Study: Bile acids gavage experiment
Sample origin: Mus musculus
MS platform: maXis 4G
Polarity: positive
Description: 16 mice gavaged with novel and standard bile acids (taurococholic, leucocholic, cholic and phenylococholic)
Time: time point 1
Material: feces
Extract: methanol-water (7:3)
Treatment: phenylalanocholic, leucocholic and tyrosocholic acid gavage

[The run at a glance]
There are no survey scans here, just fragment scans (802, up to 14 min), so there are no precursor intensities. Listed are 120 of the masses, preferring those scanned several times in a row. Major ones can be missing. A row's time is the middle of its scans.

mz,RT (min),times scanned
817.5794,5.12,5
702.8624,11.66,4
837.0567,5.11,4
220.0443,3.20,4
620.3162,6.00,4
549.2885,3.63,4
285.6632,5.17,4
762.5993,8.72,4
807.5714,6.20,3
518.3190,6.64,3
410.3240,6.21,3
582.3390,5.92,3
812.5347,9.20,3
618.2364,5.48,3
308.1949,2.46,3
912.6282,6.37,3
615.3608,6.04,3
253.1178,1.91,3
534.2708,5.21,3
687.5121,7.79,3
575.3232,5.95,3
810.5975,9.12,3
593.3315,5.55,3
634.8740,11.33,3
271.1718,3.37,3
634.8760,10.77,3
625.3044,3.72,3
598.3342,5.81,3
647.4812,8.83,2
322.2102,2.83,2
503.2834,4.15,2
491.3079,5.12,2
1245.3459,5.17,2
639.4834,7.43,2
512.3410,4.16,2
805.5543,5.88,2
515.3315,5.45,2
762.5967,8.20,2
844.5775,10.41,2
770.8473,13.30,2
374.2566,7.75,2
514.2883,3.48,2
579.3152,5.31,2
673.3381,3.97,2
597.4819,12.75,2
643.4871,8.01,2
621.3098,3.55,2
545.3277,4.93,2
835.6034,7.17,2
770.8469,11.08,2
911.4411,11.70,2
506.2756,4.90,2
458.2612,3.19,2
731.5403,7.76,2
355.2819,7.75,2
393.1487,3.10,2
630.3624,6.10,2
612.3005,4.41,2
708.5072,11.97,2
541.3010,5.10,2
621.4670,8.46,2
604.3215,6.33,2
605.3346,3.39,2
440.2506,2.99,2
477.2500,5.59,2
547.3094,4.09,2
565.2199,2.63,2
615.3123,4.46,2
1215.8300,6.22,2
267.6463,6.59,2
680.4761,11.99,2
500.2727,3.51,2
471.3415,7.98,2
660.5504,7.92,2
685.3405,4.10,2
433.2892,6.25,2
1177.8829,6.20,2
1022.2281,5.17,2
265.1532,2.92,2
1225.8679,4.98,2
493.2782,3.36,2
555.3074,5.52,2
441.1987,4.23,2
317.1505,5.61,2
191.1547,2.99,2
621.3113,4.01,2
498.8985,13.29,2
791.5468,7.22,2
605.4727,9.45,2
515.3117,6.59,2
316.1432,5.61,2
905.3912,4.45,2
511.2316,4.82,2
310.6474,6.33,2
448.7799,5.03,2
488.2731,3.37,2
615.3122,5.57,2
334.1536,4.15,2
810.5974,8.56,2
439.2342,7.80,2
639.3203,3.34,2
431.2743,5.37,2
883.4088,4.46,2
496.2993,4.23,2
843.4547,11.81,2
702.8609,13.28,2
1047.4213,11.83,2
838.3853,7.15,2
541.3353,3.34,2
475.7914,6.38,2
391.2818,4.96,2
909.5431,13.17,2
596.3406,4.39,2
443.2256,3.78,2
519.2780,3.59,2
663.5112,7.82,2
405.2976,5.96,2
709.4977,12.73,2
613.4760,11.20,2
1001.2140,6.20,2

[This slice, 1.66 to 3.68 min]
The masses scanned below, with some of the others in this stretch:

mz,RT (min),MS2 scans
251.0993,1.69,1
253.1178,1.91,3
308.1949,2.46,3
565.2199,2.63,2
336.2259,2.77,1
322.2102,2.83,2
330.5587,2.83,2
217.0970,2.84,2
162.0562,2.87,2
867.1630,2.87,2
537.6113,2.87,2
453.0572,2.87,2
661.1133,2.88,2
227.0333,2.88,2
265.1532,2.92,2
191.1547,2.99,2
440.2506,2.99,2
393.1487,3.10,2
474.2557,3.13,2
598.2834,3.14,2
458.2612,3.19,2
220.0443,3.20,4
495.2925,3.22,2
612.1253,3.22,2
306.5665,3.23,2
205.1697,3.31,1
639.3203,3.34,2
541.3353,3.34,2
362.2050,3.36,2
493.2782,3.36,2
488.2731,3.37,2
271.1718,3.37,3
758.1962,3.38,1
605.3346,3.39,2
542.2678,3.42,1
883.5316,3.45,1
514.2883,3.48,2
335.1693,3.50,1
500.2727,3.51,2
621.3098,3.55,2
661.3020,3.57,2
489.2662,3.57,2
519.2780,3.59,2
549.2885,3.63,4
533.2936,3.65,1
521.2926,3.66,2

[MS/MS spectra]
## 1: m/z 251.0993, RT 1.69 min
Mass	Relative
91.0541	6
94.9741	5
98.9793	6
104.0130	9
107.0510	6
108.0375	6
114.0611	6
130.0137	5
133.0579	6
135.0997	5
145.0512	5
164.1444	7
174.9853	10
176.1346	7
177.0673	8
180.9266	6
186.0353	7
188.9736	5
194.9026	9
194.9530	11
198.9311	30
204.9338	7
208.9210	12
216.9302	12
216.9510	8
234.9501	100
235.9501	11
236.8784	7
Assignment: Fragments with one fitting formula: 91.0541 C7H7+.

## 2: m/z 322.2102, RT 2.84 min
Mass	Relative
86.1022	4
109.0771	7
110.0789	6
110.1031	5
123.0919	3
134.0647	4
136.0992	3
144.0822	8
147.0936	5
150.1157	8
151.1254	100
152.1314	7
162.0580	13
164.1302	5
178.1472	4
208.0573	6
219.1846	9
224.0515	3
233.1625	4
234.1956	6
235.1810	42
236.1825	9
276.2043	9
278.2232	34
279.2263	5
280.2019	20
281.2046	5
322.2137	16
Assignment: Precursor loses C2H2O to 280.2019, CO2 to 278.2232. Fragments with one fitting formula: 109.0771 C6H9N2+.

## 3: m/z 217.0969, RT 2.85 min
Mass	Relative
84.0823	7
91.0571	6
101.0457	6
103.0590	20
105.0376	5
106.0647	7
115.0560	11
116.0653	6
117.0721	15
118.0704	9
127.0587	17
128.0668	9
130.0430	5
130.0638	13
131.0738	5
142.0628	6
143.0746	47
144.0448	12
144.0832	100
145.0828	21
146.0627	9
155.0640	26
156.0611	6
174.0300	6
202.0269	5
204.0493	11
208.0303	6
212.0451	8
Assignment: Ion C12H13N2O2+, likely [M+H]+ of C12H12N2O2; structure open. Some main peaks are unassigned, so the spectrum may be mixed.

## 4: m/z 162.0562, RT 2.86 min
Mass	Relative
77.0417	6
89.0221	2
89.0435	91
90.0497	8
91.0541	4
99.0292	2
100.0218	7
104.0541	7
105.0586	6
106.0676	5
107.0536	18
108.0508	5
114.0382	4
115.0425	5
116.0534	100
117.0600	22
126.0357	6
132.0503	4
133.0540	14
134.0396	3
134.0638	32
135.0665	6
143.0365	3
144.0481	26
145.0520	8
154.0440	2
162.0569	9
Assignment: Ion formula probably C6H12NO2S+. This spectrum alone may not be enough to confirm it. Estimated probability 0.66.
Peak assignments: m/z 77.0417 C3H9S+ loss of C3H3NO2; m/z 100.0218 C4H6NS+ loss of C2H6O2; m/z 104.0541 C4H10NS+ loss of C2H2O2; m/z 106.0676 C4H12NS+ loss of C2O2; m/z 107.0536 C4H11OS+ loss of C2HNO; m/z 114.0382 C5H8NS+ loss of CH4O2; m/z 116.0534 C5H10NS+ loss of CH2O2; m/z 134.0638 C5H12NOS+ loss of CO; m/z 144.0481 C6H10NOS+ loss of H2O; m/z 162.0569 precursor

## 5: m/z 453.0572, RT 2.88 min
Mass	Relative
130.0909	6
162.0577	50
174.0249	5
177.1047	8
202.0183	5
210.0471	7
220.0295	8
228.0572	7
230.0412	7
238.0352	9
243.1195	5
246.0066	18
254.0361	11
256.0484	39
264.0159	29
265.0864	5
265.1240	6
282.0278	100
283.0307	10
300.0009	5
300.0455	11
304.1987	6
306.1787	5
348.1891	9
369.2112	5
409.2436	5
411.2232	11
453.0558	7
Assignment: Ranked ion formulas (unconfirmed): C18H17N2O10S+, score 0.30.

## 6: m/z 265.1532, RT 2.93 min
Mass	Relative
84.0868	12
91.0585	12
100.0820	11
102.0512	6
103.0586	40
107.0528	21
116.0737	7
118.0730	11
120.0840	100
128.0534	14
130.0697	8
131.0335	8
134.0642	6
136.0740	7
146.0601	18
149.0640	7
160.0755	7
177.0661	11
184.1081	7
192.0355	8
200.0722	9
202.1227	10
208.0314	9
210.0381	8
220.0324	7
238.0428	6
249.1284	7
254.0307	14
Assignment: Ion C14H21N2O3+, likely [M+H]+ of C14H20N2O3; structure open. Some main peaks are unassigned, so the spectrum may be mixed.

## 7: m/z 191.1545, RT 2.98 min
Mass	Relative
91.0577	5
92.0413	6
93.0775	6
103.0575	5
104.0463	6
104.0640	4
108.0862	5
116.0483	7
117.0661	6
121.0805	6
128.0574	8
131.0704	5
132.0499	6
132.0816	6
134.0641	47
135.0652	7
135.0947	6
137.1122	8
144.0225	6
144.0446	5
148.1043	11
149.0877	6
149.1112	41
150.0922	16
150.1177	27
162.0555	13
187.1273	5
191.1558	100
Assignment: Precursor loses C3H9N to 132.0816. Fragments with one fitting formula: 132.0816 C9H10N+.

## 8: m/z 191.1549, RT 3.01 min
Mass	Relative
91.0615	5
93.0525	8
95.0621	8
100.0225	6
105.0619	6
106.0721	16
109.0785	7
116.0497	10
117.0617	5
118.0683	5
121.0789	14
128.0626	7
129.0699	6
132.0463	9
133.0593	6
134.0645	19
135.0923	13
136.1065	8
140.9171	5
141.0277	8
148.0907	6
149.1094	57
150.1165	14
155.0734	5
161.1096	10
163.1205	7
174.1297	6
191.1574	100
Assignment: Precursor loses NH3 to 174.1297, C3H6 to 149.1094.

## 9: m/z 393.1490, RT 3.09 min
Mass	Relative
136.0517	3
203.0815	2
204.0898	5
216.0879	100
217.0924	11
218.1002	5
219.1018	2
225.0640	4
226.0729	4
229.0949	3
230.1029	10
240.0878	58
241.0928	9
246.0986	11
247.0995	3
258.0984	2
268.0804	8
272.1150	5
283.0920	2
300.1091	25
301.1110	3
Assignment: [M+H]+ of C16H20N6O6; best candidate, uncertain: COC(=O)NC(C(=O)OC)C(O)Cc1c(C)nc2n(C)c3nc[nH]c3c(=O)n12. Estimated probability 0.64.
Peak assignments: m/z 300.1091 C14H14N5O3+ loss of C2H7NO3
Structure candidates for C16H20N6O6 [M+H]+, most likely first: COC(=O)NC(C(=O)OC)C(O)Cc1c(C)nc2n(C)c3nc[nH]c3c(=O)n12 0.64; COC(=O)NC(CC(O)c1c(C)nc2n(C)c3nc[nH]c3c(=O)n12)C(=O)OC (in silico) 0.03; other 0.33

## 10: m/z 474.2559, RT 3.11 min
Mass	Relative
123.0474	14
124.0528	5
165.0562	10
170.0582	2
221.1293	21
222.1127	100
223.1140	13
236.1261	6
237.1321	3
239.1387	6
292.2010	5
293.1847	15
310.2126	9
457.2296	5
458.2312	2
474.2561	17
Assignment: Ion C25H36N3O6+, likely [M+H]+ of C25H35N3O6; structure open. Estimated probability 0.94.
Peak assignments: m/z 221.1293 C12H17N2O2+; m/z 222.1127 C12H16NO3+; m/z 239.1387 C12H19N2O3+; m/z 292.2010 C16H26N3O2+; m/z 293.1847 C16H25N2O3+; m/z 310.2126 C16H28N3O3+; m/z 474.2561 precursor
Structure candidates for C25H35N3O6 [M+H]+, most likely first: Di-dihydrocaffeoyl spermidine, O=C(CCc1ccc(O)c(O)c1)NCCCCNCCCNC(=O)CCc1ccc(O)c(O)c1 0.25; NCCCCN(CCCNC(=O)CCc1ccc(O)c(O)c1)C(=O)CCc1ccc(O)c(O)c1 0.20; NCCCN(CCCCNC(=O)CCc1ccc(O)c(O)c1)C(=O)CCc1ccc(O)c(O)c1 0.17; other 0.38

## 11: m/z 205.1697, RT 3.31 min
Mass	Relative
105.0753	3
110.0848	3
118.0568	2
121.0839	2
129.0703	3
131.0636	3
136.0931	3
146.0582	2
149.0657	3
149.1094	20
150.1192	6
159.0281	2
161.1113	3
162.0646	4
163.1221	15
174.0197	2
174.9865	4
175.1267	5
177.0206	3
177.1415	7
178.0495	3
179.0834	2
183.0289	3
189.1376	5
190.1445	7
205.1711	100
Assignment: Ion formula probably C13H21N2+. This spectrum alone may not be enough to confirm it.

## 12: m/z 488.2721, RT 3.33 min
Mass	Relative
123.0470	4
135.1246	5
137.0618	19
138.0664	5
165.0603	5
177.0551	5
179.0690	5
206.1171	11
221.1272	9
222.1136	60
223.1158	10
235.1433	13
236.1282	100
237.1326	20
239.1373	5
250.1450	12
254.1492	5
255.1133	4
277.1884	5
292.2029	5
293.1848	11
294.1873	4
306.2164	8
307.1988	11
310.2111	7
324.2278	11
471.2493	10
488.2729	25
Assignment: The ion is C26H38N3O6+. Estimated probability 1.00.
Peak assignments: m/z 177.0551 C10H9O3+; m/z 206.1171 C12H16NO2+; m/z 221.1272 C12H17N2O2+; m/z 222.1136 C12H16NO3+; m/z 235.1433 C13H19N2O2+; m/z 236.1282 C13H18NO3+; m/z 250.1450 C14H20NO3+; m/z 254.1492 C12H20N3O3+; m/z 255.1133 C15H15N2O2+; m/z 292.2029 C16H26N3O2+; m/z 293.1848 C16H25N2O3+; m/z 306.2164 C17H28N3O2+; m/z 310.2111 C16H28N3O3+; m/z 324.2278 C17H30N3O3+; m/z 471.2493 C26H35N2O6+ loss of NH3; m/z 488.2729 precursor

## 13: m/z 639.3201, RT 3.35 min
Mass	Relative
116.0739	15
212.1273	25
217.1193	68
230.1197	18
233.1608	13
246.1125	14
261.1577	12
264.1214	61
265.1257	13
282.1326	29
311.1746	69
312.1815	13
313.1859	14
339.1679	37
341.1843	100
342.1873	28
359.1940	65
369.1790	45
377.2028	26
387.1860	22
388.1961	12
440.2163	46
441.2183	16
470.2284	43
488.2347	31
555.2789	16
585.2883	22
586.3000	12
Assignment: Ion C30H47N4O11+, likely [M+H]+ of C30H46N4O11; structure open. Estimated probability 0.92.
Peak assignments: m/z 217.1193 C9H17N2O4+; m/z 230.1197 C14H16NO2+; m/z 233.1608 C9H21N4O3+; m/z 246.1125 C14H16NO3+; m/z 311.1746 C19H23N2O2+; m/z 312.1815 C16H26NO5+; m/z 377.2028 C15H29N4O7+; m/z 586.3000 C27H44N3O11+ loss of C3H3N
Structure candidates for C30H46N4O11 [M+H]+, most likely first: CC(C)CC(NC(=O)C(Cc1ccccc1)NCC(=O)C(O)C(O)C(O)CO)C(=O)NC(C(=O)N1CCCC1C(=O)O)C(C)O (in silico) 0.15; other 0.85

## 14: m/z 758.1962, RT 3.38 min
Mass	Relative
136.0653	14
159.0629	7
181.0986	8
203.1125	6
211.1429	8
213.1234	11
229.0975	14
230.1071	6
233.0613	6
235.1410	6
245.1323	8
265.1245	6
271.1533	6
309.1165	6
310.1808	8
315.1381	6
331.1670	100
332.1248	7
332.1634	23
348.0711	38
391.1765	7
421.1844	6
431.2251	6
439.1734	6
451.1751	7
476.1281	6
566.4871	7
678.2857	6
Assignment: Ion C25H42N7O14P2S+, likely [M+H]+ of C25H41N7O14P2S; structure open. This scan alone may not settle the call. Estimated probability 0.79.
Structure candidates for C25H41N7O14P2S [M+H]+, most likely first: CC(C)C(=O)SCCNC(=O)CCNC(=O)C(O)C(C)(C)COP(=O)(O)OP(=O)(O)OCC1OC(n2cnc3c(N)ncnc32)C(O)C1O (in silico) 0.07; CCCC(=O)SCCNC(=O)CCNC(=O)C(O)C(C)(C)COP(=O)(O)OP(=O)(O)OCC1OC(n2cnc3c(N)ncnc32)C(O)C1O (in silico) 0.07; other 0.86

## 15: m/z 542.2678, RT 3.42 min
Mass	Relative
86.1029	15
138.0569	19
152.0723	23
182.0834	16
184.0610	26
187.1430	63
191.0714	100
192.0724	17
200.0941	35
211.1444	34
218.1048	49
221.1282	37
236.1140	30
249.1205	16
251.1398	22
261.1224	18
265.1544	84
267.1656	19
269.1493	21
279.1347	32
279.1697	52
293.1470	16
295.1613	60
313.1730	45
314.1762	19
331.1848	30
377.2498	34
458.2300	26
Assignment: Ion C25H40N3O10+, likely [M+H]+ of C25H39N3O10; structure open. Estimated probability 0.91. Likely class: Carboxylic acids and derivatives.
Peak assignments: m/z 182.0834 C12H10N2+•; m/z 184.0610 C8H10NO4+; m/z 187.1430 C9H19N2O2+; m/z 191.0714 C11H11O3+; m/z 200.0941 C12H12N2O+•; m/z 211.1444 C11H19N2O2+; m/z 218.1048 C12H14N2O2+•; m/z 221.1282 C12H17N2O2+; m/z 236.1140 C9H18NO6+; m/z 251.1398 C13H19N2O3+; m/z 261.1224 C14H17N2O3+; m/z 265.1544 C14H21N2O3+; m/z 269.1493 C13H21N2O4+; m/z 279.1347 C14H19N2O4+; m/z 279.1697 C15H23N2O3+; m/z 331.1848 C15H27N2O6+; m/z 458.2300 C24H32N3O6+
Structure candidates for C25H39N3O10 [M+H]+, most likely first: CC(C)CC(NC(=O)C(NCC(=O)C(O)C(O)C(O)CO)C(C)O)C(=O)NC(Cc1ccccc1)C(=O)O (in silico) 0.18; CCC(C)C(NC(=O)C(NCC(=O)C(O)C(O)C(O)CO)C(C)O)C(=O)NC(Cc1ccccc1)C(=O)O (in silico) 0.03; other 0.79

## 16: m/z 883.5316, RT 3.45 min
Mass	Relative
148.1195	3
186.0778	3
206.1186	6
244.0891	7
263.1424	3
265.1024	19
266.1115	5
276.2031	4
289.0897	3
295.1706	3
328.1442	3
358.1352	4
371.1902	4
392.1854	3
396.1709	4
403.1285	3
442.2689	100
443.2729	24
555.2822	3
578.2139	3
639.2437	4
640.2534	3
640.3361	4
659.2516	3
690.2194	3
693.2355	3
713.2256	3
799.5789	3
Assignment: Ion formula probably C50H71N6O8+. This ion alone may not settle the call. Estimated probability 0.55.
Peak assignments: m/z 206.1186 C12H16NO2+

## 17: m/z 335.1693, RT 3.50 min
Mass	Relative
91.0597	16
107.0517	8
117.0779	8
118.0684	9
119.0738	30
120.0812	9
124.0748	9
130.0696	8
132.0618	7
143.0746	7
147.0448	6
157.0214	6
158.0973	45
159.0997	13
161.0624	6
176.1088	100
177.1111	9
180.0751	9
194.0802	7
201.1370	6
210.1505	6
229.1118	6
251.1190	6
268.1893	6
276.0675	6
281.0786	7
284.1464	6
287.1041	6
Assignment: Fragments with one fitting formula: 120.0812 C8H10N+.

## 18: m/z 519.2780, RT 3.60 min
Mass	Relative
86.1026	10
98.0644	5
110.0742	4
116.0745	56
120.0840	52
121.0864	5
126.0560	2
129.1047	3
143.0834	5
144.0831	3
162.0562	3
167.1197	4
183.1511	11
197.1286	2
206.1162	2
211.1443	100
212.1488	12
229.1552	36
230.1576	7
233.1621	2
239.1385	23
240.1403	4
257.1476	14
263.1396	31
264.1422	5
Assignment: The ion is C26H39N4O7+. Estimated probability 0.91.
Peak assignments: m/z 211.1443 C11H19N2O2+; m/z 229.1552 C11H21N2O3+; m/z 239.1385 C12H19N2O3+; m/z 257.1476 C7H21N4O6+; m/z 263.1396 C14H19N2O3+

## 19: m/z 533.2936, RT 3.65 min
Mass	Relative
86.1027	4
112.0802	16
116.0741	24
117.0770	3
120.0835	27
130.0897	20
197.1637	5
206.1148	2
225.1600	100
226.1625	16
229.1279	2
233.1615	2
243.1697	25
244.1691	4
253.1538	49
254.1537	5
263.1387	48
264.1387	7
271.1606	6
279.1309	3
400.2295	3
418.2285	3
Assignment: Ion C27H41N4O7+, likely [M+H]+ of C27H40N4O7; structure open. Estimated probability 0.92.
Peak assignments: m/z 197.1637 C11H21N2O+; m/z 225.1600 C12H21N2O2+; m/z 243.1697 C12H23N2O3+; m/z 253.1538 C13H21N2O3+; m/z 254.1537 C17H20NO+; m/z 263.1387 C14H19N2O3+; m/z 264.1387 C18H18NO+; m/z 271.1606 C8H23N4O6+

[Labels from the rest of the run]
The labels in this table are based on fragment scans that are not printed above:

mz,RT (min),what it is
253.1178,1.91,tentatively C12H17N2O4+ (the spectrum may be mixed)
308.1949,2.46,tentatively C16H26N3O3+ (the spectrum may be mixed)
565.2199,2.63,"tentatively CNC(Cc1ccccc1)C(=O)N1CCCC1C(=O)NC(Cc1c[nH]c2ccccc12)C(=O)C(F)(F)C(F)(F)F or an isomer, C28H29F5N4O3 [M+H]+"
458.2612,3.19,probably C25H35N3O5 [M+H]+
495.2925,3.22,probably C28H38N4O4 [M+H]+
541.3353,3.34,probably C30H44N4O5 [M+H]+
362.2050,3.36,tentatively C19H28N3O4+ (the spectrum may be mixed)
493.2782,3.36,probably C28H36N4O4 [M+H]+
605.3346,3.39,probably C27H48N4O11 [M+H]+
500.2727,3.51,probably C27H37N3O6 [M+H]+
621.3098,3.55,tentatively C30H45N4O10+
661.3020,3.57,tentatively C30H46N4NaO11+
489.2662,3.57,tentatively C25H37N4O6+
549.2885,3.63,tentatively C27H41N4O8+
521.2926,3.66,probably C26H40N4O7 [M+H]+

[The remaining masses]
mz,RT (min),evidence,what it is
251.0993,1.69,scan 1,unlabelled
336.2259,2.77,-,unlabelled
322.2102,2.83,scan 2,unlabelled
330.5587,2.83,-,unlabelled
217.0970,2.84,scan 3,probably C12H12N2O2 [M+H]+ (the spectrum may be mixed)
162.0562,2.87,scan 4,tentatively C6H12NO2S+
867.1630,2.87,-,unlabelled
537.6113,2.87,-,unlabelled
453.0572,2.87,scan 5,unlabelled
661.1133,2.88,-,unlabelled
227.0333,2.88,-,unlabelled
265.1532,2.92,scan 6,probably C14H20N2O3 [M+H]+ (the spectrum may be mixed)
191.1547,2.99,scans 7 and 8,unlabelled
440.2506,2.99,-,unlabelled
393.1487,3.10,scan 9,"tentatively COC(=O)NC(C(=O)OC)C(O)Cc1c(C)nc2n(C)c3nc[nH]c3c(=O)n12, C16H20N6O6 [M+H]+"
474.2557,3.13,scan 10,probably C25H35N3O6 [M+H]+
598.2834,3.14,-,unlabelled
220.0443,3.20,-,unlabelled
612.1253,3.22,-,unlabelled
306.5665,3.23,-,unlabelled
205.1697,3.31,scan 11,tentatively C13H21N2+
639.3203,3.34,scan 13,probably C30H46N4O11 [M+H]+
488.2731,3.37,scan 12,C26H38N3O6+
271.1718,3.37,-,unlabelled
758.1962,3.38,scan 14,probably C25H41N7O14P2S [M+H]+
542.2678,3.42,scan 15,probably C25H39N3O10 [M+H]+
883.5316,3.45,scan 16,tentatively C50H71N6O8+
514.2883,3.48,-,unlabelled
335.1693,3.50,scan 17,unlabelled
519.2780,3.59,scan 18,C26H39N4O7+
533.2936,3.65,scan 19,probably C27H40N4O7 [M+H]+